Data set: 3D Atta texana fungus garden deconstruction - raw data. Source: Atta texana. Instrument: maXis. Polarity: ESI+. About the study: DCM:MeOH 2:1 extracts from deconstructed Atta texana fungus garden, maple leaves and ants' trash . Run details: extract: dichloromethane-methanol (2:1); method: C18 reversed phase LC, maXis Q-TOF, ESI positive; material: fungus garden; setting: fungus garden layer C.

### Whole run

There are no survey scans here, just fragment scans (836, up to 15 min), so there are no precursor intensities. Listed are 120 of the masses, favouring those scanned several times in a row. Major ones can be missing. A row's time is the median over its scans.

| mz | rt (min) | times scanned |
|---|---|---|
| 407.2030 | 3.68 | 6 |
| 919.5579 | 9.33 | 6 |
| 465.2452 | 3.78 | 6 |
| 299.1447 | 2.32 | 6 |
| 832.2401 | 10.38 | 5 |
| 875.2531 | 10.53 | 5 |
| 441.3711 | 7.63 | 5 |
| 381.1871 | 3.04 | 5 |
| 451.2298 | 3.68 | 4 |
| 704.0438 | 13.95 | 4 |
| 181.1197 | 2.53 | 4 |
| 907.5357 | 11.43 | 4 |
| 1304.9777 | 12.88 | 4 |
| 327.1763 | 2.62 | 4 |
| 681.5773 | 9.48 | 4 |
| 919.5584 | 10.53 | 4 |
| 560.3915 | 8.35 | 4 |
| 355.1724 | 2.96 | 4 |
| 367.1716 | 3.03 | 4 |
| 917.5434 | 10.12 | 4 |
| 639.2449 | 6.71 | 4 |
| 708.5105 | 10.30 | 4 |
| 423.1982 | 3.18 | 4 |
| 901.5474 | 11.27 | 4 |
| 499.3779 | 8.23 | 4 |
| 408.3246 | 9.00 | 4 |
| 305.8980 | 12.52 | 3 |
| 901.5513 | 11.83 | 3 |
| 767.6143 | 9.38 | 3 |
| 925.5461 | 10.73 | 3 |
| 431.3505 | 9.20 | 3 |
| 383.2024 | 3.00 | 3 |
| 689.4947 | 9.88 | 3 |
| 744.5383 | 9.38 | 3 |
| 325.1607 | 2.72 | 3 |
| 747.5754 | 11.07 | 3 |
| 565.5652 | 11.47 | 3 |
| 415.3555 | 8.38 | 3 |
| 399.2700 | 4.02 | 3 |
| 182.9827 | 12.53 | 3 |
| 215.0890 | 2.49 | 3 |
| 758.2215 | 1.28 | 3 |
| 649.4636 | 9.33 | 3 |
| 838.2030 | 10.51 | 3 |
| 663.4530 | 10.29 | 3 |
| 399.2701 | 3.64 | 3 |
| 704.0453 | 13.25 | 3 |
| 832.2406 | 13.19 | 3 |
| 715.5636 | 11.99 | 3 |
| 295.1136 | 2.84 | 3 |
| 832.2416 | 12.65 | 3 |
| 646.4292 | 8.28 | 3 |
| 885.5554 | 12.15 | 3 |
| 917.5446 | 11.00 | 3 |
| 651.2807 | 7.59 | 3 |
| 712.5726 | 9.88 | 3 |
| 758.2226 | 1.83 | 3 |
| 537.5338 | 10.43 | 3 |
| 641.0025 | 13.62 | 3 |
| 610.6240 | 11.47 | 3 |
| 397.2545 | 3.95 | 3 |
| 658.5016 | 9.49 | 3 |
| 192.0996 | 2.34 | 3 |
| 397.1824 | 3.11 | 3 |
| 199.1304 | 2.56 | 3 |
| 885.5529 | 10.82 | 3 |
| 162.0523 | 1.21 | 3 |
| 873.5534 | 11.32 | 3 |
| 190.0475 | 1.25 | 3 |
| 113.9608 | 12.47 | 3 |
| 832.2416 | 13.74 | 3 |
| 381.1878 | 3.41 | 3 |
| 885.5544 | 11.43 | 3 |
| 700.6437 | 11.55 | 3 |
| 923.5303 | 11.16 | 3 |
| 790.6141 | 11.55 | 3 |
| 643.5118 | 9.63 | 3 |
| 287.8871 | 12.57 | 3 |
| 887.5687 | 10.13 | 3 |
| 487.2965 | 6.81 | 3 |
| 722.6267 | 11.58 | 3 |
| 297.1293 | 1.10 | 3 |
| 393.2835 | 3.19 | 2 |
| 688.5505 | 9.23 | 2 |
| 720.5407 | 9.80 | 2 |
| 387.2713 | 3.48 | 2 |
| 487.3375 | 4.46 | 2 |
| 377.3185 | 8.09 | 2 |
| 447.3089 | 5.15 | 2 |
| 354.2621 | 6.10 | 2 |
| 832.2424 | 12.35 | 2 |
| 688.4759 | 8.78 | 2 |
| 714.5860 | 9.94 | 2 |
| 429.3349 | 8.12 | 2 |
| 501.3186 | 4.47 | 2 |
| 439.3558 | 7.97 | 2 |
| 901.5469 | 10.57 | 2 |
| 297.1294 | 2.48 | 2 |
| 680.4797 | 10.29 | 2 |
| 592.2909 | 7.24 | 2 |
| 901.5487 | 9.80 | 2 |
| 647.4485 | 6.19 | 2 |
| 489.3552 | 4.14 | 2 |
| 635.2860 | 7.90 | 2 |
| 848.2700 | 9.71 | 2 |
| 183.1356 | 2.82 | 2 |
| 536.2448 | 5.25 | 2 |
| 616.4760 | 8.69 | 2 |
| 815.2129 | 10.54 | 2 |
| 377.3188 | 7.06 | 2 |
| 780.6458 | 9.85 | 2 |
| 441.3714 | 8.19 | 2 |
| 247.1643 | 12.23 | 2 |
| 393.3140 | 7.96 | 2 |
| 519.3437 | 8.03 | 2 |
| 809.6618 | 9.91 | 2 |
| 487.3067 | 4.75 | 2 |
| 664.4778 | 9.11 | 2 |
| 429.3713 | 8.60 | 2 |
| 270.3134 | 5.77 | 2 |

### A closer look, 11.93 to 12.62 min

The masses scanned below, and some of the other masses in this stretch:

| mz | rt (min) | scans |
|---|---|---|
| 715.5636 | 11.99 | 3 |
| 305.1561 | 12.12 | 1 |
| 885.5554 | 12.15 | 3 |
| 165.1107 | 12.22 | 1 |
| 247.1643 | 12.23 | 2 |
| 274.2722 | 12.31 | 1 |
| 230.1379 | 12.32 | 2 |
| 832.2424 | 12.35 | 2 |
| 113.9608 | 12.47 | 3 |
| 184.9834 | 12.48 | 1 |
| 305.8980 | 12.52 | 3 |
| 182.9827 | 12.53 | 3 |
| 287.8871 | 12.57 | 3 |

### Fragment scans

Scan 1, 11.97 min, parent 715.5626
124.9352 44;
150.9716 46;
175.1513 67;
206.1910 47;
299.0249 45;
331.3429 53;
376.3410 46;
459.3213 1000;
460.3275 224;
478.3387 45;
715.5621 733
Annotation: Tentative composition C46H76NaO4+. This ion alone may not settle the call. Confidence 0.78.
Peaks:
- m/z 459.3213 C30H44NaO2+
- m/z 715.5621 precursor

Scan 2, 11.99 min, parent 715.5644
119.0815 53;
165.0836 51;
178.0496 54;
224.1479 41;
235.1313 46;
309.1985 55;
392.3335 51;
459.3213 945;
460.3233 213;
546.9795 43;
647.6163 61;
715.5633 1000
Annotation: Tentative composition C46H76NaO4+. This ion alone may not settle the call. Confidence 0.77.
Peaks:
- m/z 235.1313 C12H20NaO3+
- m/z 459.3213 C30H44NaO2+
- m/z 715.5633 precursor

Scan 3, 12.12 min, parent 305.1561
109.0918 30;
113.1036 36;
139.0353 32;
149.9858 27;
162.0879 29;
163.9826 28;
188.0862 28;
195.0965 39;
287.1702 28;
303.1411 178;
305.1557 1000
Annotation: Not annotated.

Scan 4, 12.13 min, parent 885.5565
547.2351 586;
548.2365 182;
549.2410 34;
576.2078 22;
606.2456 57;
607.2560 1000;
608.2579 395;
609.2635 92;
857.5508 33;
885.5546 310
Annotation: Likely formula C55H72N4O6 ([M+H]+, ion C55H73N4O6+). Confidence 0.90. Likely class: Tetrapyrroles and derivatives.
Peaks:
- m/z 547.2351 C33H31N4O4+
- m/z 607.2560 C35H35N4O6+
- m/z 885.5546 precursor

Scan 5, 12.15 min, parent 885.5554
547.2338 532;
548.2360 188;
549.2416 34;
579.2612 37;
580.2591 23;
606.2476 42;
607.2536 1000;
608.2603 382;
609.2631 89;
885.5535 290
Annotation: Likely formula C55H72N4O6 ([M+H]+, ion C55H73N4O6+). Confidence 0.90. Likely class: Tetrapyrroles and derivatives.
Peaks:
- m/z 547.2338 C33H31N4O4+
- m/z 607.2536 C35H35N4O6+
- m/z 608.2603 C35H36N4O6+•
- m/z 885.5535 precursor

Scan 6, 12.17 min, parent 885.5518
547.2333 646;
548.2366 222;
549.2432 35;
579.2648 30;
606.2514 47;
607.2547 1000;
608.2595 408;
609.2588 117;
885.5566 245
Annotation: Likely formula C55H72N4O6 ([M+H]+, ion C55H73N4O6+). Confidence 0.90. Likely class: Tetrapyrroles and derivatives.
Peaks:
- m/z 547.2333 C33H31N4O4+
- m/z 607.2547 C35H35N4O6+
- m/z 885.5566 precursor

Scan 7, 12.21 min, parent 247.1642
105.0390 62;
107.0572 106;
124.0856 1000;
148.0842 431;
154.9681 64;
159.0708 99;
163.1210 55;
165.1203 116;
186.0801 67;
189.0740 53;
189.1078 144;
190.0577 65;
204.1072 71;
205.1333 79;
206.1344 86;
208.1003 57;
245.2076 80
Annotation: Tentative composition C11H23N2O4+.

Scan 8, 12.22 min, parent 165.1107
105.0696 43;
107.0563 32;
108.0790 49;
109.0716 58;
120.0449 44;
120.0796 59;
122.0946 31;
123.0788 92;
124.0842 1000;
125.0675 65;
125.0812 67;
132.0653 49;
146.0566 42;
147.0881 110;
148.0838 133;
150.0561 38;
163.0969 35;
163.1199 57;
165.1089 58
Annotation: Tentative composition C6H14N4Na+. A better scan would help confirm this. Confidence 0.80.
Peaks:
- m/z 108.0790 C5H11NNa+ (CH3N3 lost)
- m/z 124.0842 C4H11N3Na+ (C2H3N lost)
- m/z 148.0838 C6H11N3Na+ (NH3 lost)

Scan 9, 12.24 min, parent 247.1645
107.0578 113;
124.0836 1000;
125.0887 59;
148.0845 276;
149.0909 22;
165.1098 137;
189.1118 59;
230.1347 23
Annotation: Tentative composition C11H23N2O4+. A better scan would help confirm this.

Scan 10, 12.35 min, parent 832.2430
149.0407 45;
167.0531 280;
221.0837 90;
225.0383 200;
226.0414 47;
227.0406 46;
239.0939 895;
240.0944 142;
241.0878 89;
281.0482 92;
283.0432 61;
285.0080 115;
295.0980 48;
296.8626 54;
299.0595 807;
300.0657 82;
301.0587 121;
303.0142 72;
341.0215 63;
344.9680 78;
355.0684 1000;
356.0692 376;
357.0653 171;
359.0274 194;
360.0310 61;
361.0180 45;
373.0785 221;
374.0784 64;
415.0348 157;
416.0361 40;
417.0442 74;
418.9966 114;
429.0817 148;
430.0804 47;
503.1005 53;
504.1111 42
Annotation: Likely siloxane background ion. Confidence 0.95.

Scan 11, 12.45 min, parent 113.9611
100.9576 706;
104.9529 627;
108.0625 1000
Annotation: Likely inorganic or metal-containing ion. Confidence 0.80.

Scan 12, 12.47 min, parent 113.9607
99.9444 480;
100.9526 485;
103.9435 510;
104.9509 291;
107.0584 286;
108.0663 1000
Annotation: Likely inorganic or metal-containing ion. Confidence 0.80.

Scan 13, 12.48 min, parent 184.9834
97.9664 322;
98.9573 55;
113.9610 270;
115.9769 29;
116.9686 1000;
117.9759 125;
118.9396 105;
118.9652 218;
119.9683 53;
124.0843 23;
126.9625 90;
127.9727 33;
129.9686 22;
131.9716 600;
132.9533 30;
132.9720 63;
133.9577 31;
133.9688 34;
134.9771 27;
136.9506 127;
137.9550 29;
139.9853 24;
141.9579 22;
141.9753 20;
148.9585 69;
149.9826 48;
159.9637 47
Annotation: Likely inorganic or metal-containing ion. Confidence 0.80.

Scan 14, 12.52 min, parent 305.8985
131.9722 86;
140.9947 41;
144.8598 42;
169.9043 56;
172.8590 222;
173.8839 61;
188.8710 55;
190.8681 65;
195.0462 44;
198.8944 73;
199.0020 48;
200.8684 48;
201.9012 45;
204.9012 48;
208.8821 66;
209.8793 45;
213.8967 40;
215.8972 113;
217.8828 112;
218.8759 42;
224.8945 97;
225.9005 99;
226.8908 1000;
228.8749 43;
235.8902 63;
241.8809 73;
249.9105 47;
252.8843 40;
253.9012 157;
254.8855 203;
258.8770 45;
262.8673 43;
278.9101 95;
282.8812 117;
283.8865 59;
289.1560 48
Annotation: Likely inorganic or metal-containing ion. Confidence 0.65.

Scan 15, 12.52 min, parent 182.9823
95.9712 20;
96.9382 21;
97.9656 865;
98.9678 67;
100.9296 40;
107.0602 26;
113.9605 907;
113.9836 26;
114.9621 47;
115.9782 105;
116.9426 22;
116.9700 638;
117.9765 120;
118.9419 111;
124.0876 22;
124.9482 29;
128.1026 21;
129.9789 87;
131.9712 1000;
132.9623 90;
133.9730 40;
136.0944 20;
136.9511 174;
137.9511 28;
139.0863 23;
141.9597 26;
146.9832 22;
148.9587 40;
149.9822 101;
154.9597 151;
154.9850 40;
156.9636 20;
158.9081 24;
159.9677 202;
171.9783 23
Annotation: Likely inorganic or metal-containing ion. Confidence 0.80.

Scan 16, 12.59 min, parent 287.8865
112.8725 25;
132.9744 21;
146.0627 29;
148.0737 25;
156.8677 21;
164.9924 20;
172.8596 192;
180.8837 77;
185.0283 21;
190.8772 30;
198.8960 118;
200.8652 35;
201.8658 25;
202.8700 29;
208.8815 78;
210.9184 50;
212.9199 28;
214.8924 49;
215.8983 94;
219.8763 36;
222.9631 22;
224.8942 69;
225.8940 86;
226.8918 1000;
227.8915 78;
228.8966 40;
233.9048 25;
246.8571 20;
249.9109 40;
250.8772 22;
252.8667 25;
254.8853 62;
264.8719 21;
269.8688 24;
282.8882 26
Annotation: Likely inorganic or metal-containing ion. Confidence 0.80.

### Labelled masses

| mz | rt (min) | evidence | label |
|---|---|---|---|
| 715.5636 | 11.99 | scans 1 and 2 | tentatively C46H76NaO4+ |
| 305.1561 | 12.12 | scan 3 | no label |
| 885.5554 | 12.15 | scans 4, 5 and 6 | probably C55H72N4O6 [M+H]+ |
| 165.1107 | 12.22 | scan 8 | tentatively C6H14N4Na+ |
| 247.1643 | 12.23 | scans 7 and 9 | tentatively C11H23N2O4+ |
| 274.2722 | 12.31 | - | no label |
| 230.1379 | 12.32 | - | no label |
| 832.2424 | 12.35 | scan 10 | probably a siloxane background ion |
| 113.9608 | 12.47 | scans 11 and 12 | probably an inorganic or metal-containing ion |
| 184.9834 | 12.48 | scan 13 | probably an inorganic or metal-containing ion |
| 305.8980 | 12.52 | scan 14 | probably an inorganic or metal-containing ion |
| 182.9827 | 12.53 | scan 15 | probably an inorganic or metal-containing ion |
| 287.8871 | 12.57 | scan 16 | probably an inorganic or metal-containing ion |